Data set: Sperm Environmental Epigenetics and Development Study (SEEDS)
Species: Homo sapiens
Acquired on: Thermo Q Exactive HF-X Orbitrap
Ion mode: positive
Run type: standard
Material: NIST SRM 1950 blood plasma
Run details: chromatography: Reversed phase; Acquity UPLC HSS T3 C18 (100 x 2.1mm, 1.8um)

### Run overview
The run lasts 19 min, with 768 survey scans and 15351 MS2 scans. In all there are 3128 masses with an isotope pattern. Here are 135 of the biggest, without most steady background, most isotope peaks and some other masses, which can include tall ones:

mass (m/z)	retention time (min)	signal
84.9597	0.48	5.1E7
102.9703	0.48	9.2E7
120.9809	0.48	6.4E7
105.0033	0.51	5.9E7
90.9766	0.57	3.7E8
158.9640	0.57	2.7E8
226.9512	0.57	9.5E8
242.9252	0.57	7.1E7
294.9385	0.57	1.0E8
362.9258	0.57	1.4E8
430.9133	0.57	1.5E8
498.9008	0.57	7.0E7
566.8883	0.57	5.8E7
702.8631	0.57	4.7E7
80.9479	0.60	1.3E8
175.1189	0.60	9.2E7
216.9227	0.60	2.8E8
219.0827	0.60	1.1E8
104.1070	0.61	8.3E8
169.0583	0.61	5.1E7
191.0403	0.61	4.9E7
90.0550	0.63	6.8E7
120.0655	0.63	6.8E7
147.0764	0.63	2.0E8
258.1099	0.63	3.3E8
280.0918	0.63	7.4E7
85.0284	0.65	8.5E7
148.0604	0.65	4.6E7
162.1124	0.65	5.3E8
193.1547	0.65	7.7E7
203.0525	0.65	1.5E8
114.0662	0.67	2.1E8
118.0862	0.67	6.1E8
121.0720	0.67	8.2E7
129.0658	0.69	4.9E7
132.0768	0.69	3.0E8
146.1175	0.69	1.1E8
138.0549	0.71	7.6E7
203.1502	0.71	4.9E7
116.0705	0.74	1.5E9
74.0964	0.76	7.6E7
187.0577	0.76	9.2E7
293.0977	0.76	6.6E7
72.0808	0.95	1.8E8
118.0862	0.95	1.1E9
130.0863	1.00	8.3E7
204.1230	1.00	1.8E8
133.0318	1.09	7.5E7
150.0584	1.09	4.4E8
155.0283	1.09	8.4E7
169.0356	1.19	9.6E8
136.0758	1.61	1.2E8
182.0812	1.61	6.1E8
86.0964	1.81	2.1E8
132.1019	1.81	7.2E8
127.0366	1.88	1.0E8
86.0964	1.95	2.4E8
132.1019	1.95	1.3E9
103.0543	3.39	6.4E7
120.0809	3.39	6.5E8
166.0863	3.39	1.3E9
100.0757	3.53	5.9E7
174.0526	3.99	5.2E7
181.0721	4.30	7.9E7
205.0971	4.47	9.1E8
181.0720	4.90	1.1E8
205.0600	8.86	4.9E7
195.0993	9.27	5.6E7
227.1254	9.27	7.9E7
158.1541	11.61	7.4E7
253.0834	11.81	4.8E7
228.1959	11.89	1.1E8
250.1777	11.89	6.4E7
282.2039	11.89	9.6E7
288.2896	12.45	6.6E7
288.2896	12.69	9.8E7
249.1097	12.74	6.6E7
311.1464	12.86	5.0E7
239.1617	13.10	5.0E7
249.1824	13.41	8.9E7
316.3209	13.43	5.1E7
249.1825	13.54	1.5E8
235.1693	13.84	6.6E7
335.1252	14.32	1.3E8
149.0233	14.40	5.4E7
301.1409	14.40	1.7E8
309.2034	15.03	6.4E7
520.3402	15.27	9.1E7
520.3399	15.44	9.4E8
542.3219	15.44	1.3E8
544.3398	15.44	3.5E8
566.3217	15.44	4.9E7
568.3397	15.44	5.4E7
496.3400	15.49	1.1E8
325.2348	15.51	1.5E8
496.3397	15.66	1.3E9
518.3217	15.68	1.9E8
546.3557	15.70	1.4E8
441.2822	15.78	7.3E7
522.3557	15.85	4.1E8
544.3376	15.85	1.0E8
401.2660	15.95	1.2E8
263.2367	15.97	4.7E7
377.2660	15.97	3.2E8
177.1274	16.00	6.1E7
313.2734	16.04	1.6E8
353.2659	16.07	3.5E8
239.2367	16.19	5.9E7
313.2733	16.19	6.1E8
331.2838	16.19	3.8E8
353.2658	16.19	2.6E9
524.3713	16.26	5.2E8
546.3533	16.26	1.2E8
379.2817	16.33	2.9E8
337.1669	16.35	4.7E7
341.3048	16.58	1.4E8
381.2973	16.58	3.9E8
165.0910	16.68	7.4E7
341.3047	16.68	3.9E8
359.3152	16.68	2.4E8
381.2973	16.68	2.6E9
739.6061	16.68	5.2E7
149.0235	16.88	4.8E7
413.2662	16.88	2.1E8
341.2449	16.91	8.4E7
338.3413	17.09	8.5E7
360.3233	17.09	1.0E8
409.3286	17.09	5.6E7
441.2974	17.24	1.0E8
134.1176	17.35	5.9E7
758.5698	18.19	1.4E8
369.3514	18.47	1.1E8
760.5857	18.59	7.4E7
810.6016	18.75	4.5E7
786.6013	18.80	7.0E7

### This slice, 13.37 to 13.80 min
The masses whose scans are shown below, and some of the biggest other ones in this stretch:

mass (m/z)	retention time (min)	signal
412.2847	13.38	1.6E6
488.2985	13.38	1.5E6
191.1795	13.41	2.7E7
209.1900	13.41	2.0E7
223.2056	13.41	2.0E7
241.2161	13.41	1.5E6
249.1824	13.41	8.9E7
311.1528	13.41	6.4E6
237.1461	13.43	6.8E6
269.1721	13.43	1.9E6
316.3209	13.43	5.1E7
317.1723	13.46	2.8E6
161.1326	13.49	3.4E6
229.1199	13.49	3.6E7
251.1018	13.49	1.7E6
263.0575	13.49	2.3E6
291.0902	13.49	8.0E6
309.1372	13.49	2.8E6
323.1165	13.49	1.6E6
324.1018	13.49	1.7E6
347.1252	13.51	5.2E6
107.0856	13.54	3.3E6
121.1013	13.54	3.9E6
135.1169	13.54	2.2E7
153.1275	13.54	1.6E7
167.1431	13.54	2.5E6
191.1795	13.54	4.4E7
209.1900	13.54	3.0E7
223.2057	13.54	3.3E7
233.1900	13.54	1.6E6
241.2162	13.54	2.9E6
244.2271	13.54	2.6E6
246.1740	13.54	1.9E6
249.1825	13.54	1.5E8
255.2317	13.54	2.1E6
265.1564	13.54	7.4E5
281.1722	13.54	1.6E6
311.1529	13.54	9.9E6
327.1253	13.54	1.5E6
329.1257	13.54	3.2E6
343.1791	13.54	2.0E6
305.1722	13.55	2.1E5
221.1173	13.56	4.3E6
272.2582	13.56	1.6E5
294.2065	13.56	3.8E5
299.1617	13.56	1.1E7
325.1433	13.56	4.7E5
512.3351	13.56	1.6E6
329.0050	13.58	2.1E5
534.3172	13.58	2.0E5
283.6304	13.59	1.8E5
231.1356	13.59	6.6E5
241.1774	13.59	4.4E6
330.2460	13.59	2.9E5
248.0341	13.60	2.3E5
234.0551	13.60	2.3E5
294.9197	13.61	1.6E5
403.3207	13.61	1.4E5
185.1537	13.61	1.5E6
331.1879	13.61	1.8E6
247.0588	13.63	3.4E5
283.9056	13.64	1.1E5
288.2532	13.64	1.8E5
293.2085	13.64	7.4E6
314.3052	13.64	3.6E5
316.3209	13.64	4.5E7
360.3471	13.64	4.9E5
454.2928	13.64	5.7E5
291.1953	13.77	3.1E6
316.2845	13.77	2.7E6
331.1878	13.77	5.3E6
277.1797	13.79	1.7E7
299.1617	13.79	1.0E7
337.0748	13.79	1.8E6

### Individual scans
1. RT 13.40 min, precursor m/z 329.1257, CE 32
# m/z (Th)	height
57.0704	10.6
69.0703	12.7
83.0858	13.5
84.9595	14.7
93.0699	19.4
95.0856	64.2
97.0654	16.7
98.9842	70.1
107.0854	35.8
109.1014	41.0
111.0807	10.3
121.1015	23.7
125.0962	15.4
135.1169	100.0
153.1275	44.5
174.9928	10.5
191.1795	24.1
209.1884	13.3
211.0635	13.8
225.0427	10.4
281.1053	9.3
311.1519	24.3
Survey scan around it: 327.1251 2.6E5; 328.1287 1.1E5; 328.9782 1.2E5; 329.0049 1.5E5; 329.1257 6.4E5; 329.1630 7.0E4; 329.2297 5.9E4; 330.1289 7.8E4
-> Fragments with one fitting formula: 153.1275 C10H17O+, 135.1169 C10H15+, 125.0962 C8H13O+, 121.1015 C9H13+, 111.0807 C7H11O+, 109.1014 C8H13+, 107.0854 C8H11+, 97.0654 C6H9O+, 95.0856 C7H11+, 93.0699 C7H9+, 83.0858 C6H11+, 69.0703 C5H9+, 57.0704 C4H9+. Formula: undetermined. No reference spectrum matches.

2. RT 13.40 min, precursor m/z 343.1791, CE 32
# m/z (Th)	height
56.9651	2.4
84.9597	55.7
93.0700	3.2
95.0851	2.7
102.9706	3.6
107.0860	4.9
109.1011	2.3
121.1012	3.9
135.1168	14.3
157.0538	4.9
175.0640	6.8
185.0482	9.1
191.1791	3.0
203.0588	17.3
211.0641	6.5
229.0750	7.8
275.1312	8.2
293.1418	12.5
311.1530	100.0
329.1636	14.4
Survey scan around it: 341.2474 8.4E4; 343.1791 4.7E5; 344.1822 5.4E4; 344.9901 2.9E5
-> Neutral losses: CH4O to 311.1530. Fragments with one fitting formula: 135.1168 C10H15+. Formula: undetermined. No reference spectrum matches.

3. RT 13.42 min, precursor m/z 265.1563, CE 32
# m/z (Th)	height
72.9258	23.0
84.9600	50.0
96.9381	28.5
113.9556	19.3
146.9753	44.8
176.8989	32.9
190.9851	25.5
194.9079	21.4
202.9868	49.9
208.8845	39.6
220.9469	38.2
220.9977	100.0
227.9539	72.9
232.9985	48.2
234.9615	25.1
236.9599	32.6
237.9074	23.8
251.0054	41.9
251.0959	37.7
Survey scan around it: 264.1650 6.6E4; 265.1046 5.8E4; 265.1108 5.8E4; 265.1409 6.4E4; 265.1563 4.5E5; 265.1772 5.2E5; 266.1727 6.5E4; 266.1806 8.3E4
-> Tentative composition C14H26KO2+. Another ion of the same compound would help confirm this. The spectrum may be mixed.

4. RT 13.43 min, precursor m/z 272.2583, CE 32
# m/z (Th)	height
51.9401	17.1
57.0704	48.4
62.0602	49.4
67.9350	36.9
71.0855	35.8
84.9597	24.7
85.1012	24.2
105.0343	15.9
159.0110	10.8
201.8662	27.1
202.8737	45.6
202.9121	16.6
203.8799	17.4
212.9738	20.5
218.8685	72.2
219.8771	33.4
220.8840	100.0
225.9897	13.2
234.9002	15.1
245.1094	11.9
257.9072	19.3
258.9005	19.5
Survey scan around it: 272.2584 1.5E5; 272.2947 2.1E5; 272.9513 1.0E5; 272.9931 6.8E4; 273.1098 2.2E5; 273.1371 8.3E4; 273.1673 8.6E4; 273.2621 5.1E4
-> The ion is C16H34NO2+. The spectrum may be mixed.

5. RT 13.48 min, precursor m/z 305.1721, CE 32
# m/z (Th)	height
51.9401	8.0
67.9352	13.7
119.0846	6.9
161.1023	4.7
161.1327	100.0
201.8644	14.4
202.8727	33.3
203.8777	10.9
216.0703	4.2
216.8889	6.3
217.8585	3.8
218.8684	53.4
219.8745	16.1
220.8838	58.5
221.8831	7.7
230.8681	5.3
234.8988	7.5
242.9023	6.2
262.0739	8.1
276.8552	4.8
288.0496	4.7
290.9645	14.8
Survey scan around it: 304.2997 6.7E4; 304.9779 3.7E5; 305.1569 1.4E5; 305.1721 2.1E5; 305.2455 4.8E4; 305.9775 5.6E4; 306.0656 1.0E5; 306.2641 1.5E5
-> Tentative composition C16H26NaO4+. Another ion of the same compound would help confirm this. The spectrum may be mixed.

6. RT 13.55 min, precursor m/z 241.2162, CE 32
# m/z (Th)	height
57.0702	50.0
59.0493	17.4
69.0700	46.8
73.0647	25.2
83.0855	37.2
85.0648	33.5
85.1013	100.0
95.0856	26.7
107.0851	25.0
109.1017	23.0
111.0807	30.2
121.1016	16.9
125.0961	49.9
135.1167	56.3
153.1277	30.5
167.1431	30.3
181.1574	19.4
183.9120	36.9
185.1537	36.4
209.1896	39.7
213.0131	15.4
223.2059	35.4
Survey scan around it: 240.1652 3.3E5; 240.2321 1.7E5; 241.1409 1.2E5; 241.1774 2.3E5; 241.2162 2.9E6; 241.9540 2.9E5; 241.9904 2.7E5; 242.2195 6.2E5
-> The ion is C15H29O2+.
Peak assignments: m/z 223.2059 C15H27O+ | m/z 209.1896 C14H25O+ | m/z 185.1537 C11H21O2+ | m/z 167.1431 C11H19O+ | m/z 153.1277 C10H17O+ | m/z 125.0961 C8H13O+ | m/z 121.1016 C9H13+ | m/z 111.0807 C7H11O+ | m/z 109.1017 C8H13+ | m/z 107.0851 C8H11+ | m/z 95.0856 C7H11+ | m/z 85.1013 C6H13+ | m/z 85.0648 C5H9O+ | m/z 83.0855 C6H11+ | m/z 73.0647 C4H9O+ | m/z 69.0700 C5H9+ | m/z 59.0493 C3H7O+ | m/z 57.0702 C4H9+

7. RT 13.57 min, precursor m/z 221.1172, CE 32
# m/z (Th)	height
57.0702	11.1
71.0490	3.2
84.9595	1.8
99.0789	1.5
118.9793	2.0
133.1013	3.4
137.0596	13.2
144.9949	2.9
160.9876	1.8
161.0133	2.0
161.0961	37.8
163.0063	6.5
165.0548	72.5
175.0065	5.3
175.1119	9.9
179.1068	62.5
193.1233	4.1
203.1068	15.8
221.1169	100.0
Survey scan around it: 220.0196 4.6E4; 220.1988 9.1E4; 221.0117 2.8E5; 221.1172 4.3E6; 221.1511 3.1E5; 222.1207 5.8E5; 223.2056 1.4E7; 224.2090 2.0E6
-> The ion is C13H17O3+.
Peak assignments: m/z 221.1169 C13H17O3+ (precursor) | m/z 203.1068 C13H15O2+ | m/z 193.1233 C12H17O2+ | m/z 179.1068 C11H15O2+ | m/z 175.1119 C12H15O+ | m/z 165.0548 C9H9O3+ | m/z 161.0961 C11H13O+ | m/z 137.0596 C8H9O2+ | m/z 133.1013 C10H13+ | m/z 71.0490 C4H7O+ | m/z 57.0702 C4H9+

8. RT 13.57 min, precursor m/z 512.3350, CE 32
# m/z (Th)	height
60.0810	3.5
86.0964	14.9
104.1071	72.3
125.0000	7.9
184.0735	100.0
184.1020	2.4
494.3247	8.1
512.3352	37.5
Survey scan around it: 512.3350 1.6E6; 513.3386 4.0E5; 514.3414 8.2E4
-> A weak lead: LPC 16:0;O, C24H50NO8P, [M+H]+.
Peak assignments: m/z 512.3352 C24H51NO8P+ (precursor) | m/z 494.3247 C24H49NO7P+ | m/z 184.0735 C5H15NO4P+ | m/z 125.0000 C2H6O4P+ | m/z 104.1071 C5H14NO+ | m/z 86.0964 C5H12N+

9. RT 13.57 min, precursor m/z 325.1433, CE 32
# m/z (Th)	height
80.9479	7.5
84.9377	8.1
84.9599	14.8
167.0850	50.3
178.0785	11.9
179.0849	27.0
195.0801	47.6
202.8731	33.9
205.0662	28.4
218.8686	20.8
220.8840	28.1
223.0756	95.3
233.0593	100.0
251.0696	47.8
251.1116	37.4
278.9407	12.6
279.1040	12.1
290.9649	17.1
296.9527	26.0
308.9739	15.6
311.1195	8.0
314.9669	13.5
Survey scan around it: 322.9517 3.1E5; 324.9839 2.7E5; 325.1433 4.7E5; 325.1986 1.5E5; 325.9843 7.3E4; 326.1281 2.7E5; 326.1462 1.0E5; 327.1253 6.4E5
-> C20H21O4+; most likely C20H20O4 as [M+H]+. No structure assigned.

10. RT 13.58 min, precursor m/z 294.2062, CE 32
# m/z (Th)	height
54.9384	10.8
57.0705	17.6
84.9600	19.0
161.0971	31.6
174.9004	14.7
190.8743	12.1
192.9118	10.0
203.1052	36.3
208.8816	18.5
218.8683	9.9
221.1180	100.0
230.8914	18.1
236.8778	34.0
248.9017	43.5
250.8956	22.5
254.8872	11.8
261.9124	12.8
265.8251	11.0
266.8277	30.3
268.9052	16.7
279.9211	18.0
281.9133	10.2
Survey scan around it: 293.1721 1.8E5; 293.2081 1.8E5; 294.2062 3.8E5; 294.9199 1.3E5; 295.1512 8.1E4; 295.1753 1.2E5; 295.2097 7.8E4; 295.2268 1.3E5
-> C17H28NO3+; most likely C17H24O3 as [M+NH4]+. No structure assigned. Some main peaks are unassigned, so the spectrum may be mixed.

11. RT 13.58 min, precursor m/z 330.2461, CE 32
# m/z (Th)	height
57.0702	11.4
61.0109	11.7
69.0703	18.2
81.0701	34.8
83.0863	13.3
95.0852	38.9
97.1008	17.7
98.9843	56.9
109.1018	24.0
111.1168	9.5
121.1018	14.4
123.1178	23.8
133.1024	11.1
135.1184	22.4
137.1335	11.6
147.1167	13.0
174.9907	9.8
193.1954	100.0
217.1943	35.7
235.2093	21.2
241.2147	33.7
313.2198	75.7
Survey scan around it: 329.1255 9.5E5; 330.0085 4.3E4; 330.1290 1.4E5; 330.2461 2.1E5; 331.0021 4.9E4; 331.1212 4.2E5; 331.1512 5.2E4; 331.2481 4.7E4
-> Neutral losses: NH3 to 313.2198. Fragments with one fitting formula: 121.1018 C9H13+, 111.1168 C8H15+, 109.1018 C8H13+, 97.1008 C7H13+, 95.0852 C7H11+, 81.0701 C6H9+, 69.0703 C5H9+, 57.0702 C4H9+. Formula: undetermined. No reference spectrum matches.

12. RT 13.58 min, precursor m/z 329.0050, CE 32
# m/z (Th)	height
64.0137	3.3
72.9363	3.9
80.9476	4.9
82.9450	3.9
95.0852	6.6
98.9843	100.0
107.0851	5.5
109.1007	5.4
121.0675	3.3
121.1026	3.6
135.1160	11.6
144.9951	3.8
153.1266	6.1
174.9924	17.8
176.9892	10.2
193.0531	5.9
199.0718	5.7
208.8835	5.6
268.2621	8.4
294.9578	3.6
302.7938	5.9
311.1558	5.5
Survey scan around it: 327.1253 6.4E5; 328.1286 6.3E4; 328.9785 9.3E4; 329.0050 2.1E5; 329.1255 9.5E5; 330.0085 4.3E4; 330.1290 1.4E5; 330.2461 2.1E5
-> Reads as inorganic or metal-containing ion. The spectrum may be mixed.

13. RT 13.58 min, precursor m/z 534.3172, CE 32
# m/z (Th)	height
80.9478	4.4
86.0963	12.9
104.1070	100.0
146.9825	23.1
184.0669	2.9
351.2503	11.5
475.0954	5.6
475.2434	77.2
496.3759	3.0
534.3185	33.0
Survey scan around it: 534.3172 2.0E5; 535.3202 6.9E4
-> A weak lead: LPC 16:0;O, C24H50NO8P, [M+Na]+.
Peak assignments: m/z 534.3185 C24H50NNaO8P+ (precursor) | m/z 475.2434 C21H41NaO8P+ | m/z 351.2503 C19H36NaO4+ | m/z 146.9825 C2H5NaO4P+ | m/z 104.1070 C5H14NO+ | m/z 86.0963 C5H12N+

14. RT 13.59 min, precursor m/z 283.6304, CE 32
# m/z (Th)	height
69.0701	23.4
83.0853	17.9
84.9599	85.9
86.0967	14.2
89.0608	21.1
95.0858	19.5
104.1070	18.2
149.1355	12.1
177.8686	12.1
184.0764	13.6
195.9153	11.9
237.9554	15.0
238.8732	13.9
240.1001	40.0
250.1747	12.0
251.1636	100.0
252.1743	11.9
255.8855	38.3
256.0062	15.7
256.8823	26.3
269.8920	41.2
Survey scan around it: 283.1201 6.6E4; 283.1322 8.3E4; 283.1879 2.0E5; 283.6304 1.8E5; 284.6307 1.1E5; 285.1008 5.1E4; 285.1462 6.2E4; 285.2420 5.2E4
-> Fragments with one fitting formula: 83.0853 C6H11+, 69.0701 C5H9+. Formula: undetermined. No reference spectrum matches. The spectrum may be mixed.

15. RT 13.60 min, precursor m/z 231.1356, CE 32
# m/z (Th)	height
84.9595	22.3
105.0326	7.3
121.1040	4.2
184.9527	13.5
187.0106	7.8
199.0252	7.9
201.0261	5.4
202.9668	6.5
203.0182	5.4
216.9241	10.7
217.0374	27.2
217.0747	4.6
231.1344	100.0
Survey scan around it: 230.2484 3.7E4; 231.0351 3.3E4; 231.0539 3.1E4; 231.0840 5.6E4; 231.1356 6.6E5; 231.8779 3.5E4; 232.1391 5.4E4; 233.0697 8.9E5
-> Tentative composition C13H20NaO2+. Another ion of the same compound would help confirm this.

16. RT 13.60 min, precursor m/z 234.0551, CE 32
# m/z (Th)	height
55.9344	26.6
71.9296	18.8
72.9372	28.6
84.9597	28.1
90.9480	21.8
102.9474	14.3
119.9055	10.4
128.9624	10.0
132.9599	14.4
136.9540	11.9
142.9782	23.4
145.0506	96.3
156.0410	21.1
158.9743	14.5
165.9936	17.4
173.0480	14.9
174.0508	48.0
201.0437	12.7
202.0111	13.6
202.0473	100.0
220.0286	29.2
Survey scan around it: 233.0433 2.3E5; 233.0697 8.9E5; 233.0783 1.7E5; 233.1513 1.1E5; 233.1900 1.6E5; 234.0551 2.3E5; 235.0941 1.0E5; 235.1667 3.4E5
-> Neutral losses: C5H8 to 165.9936. Fragments with one fitting formula: 145.0506 C7H5N4+. Formula: undetermined. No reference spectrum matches.

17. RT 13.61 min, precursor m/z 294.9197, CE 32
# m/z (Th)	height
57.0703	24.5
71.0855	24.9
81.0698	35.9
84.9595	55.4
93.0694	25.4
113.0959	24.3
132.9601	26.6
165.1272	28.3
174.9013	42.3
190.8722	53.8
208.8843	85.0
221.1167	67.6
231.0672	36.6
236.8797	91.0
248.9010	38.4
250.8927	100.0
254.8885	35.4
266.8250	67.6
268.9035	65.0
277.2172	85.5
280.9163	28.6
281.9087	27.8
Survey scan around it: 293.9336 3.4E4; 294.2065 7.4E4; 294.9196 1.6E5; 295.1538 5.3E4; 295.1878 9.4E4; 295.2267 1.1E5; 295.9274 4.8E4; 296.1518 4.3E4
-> Reads as inorganic or metal-containing ion. The spectrum may be mixed.

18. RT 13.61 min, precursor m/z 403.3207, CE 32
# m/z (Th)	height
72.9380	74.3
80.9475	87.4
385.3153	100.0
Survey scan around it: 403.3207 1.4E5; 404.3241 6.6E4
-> Tentative composition C26H43O3+. Another ion of the same compound would help confirm this.

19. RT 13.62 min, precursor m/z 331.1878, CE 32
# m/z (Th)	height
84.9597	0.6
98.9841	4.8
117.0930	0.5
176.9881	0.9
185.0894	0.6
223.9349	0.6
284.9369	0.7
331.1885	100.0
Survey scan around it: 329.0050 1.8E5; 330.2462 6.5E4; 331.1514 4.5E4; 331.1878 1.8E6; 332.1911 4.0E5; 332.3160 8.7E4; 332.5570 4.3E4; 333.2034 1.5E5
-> Tentative composition C18H28NaO4+. A better scan would help confirm this.

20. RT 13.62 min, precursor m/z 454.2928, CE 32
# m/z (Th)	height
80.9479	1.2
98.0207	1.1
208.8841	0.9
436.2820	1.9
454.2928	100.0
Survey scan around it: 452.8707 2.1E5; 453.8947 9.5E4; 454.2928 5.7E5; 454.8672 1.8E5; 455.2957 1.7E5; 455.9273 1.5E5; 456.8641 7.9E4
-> The ion is C26H41NNaO4+. Another ion of the same compound would help confirm this.
Peak assignments: m/z 454.2928 C26H41NNaO4+ (precursor) | m/z 436.2820 C26H39NNaO3+ | m/z 98.0207 C2H5NNaO2+

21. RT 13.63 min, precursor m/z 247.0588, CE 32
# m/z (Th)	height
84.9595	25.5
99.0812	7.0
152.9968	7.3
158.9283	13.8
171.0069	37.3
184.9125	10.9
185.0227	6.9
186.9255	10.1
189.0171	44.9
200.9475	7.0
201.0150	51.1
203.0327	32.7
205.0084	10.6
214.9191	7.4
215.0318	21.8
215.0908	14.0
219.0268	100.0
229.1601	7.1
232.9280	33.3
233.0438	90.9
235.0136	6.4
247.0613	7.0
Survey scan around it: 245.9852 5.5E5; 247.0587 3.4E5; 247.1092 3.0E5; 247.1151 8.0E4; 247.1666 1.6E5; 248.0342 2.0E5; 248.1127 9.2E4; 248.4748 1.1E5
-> Neutral losses: C2H4 to 219.0268. Formula: undetermined. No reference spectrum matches. The spectrum may be mixed.

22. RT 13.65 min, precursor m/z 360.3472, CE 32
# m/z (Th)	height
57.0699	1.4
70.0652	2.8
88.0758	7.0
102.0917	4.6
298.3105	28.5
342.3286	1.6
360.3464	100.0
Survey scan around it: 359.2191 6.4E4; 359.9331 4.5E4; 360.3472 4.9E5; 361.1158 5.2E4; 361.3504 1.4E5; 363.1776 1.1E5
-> The ion is C21H46NO3+. Likely class: Organonitrogen compounds.
Peak assignments: m/z 360.3464 C21H46NO3+ (precursor) | m/z 298.3105 C19H40NO+ | m/z 102.0917 C5H12NO+ | m/z 88.0758 C4H10NO+ | m/z 70.0652 C4H8N+ | m/z 57.0699 C4H9+

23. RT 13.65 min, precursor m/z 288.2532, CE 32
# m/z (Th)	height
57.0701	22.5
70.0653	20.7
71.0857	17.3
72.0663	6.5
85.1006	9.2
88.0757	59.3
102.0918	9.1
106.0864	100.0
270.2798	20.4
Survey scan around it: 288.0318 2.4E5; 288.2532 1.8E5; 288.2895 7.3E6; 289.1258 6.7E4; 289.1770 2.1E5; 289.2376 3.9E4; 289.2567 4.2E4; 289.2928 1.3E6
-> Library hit: Lauryl diethanolamide; C16H33NO3; [M+H]+; CCCCCCCCCCCC(=O)N(CCO)CCO. The spectrum does not place double bonds or branches. Compound class: Lipids and lipid-like molecules / Fatty Acyls.
Peak assignments: m/z 106.0864 C4H12NO2+ | m/z 88.0757 C4H10NO+ | m/z 71.0857 C5H11+ | m/z 70.0653 C4H8N+ | m/z 57.0701 C4H9+

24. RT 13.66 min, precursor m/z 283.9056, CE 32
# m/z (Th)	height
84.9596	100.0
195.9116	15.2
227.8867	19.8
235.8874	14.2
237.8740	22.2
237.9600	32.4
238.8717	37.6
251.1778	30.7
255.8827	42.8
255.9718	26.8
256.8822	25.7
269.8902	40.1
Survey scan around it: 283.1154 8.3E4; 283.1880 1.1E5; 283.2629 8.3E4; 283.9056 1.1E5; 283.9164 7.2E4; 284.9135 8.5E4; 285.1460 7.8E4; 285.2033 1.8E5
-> Reads as inorganic or metal-containing ion. The spectrum may be mixed.

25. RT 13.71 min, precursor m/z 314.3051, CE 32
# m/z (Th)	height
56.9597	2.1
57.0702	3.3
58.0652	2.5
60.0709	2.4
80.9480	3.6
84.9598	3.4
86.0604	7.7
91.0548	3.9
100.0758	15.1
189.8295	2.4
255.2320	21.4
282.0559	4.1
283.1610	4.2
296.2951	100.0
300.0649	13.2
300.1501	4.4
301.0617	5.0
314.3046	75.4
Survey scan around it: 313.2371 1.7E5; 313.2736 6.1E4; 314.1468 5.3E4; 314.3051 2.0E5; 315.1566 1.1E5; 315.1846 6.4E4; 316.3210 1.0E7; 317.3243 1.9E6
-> The ion is C19H40NO2+.
Peak assignments: m/z 314.3046 C19H40NO2+ (precursor) | m/z 296.2951 C19H38NO+ | m/z 255.2320 C16H31O2+ | m/z 100.0758 C5H10NO+ | m/z 86.0604 C4H8NO+

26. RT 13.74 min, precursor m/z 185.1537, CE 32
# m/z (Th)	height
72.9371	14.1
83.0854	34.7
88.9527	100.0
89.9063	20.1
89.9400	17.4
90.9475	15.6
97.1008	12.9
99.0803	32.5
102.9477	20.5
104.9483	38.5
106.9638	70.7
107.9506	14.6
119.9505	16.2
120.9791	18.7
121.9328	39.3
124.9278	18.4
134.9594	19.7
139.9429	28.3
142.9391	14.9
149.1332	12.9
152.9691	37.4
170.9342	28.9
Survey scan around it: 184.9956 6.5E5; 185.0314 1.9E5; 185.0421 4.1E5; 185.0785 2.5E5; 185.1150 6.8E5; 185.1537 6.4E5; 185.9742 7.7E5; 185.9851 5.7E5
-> C11H21O2+; most likely C11H20O2 as [M+H]+. No structure assigned. Some main peaks are unassigned, so the spectrum may be mixed. The spectrum may be mixed.

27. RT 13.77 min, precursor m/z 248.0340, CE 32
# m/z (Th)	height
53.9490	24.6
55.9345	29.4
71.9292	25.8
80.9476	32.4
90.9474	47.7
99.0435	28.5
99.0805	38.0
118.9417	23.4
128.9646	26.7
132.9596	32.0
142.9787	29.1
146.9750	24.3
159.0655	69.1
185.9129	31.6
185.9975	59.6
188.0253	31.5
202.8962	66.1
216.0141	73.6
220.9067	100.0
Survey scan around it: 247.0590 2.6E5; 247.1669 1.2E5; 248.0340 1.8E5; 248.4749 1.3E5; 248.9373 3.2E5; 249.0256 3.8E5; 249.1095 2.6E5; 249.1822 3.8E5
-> Reads as inorganic or metal-containing ion.

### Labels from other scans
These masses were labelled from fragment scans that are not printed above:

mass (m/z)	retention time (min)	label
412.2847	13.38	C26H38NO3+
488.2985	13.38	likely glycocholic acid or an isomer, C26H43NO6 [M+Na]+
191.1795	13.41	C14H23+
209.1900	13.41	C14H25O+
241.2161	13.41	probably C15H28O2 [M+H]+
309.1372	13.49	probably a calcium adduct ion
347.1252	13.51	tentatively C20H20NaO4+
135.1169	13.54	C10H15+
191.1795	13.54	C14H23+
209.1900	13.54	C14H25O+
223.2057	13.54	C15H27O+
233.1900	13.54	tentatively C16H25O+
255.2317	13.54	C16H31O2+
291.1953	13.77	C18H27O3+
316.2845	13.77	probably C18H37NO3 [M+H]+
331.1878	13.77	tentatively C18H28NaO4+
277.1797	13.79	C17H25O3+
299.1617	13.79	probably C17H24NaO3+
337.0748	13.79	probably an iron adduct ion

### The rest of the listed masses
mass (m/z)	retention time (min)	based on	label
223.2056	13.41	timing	probably [M+H-H2O]+ of the molecule that gives 241.2161 (C15H28O2)
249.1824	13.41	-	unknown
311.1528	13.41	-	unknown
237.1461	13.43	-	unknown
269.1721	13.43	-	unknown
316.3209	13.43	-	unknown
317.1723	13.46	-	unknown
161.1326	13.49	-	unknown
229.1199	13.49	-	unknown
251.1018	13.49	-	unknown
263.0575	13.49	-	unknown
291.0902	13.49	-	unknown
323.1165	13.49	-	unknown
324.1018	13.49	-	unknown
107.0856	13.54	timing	probably an in-source fragment of the molecule that gives 241.2162 (C15H29O2+)
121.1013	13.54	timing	probably an in-source fragment of the molecule that gives 241.2162 (C15H29O2+)
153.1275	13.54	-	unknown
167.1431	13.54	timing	probably an in-source fragment of the molecule that gives 241.2162 (C15H29O2+)
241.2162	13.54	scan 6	C15H29O2+
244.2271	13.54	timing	probably [M+NH4]+ of the molecule that gives 265.1564 (tentatively C14H26O2)
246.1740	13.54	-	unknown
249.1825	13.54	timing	probably [M+Na]+ of the molecule that gives 265.1564 (tentatively C14H26O2)
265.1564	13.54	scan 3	tentatively C14H26KO2+ (the spectrum may be mixed), which with 249.1825 and 244.2271 fits [M+K]+ of C14H26O2
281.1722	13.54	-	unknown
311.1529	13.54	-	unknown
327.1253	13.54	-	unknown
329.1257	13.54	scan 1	unknown
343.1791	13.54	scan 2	unknown
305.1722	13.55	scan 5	tentatively C16H26NaO4+ (the spectrum may be mixed)
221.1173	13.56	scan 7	C13H17O3+
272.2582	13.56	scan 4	probably C16H34NO2+ (the spectrum may be mixed)
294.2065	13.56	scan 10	probably C17H24O3 [M+NH4]+ (the spectrum may be mixed)
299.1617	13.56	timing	probably [M+Na]+ of the molecule that gives 294.2065 (C17H24O3)
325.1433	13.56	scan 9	probably C20H20O4 [M+H]+
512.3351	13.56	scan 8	tentatively LPC 16:0;O, C24H50NO8P [M+H]+
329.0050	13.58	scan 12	probably an inorganic or metal-containing ion
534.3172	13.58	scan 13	tentatively LPC 16:0;O, C24H50NO8P [M+Na]+
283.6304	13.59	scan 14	unknown
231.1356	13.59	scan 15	tentatively C13H20NaO2+
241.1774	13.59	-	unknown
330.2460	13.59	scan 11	unknown
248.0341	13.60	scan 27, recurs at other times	probably an inorganic or metal-containing ion (perhaps background, or a peak's tail)
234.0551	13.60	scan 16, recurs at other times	unknown (perhaps background, or a peak's tail)
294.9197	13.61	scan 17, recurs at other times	probably an inorganic or metal-containing ion (perhaps background, or a peak's tail)
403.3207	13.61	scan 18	tentatively C26H43O3+
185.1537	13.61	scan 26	probably C11H20O2 [M+H]+ (the spectrum may be mixed)
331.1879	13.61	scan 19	tentatively C18H28NaO4+
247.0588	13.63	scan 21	unknown
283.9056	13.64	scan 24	probably an inorganic or metal-containing ion
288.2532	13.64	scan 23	putatively Lauryl diethanolamide or an isomer, C16H33NO3 [M+H]+, usually a lab contaminant
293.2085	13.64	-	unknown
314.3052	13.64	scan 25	C19H40NO2+
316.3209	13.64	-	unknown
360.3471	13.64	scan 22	C21H46NO3+
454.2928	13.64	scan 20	probably C26H41NNaO4+

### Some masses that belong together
- At 13.41 min, 2 masses probably come from one molecule, C15H28O2: 241.2161 [M+H]+ and 223.2056 [M+H-H2O]+.
- At 13.54 min, 3 masses probably come from one molecule, C14H26O2: 265.1564 [M+K]+, 249.1825 [M+Na]+ and 244.2271 [M+NH4]+.
- At 13.56 min, 2 masses probably come from one molecule, C17H24O3: 294.2065 [M+NH4]+ and 299.1617 [M+Na]+.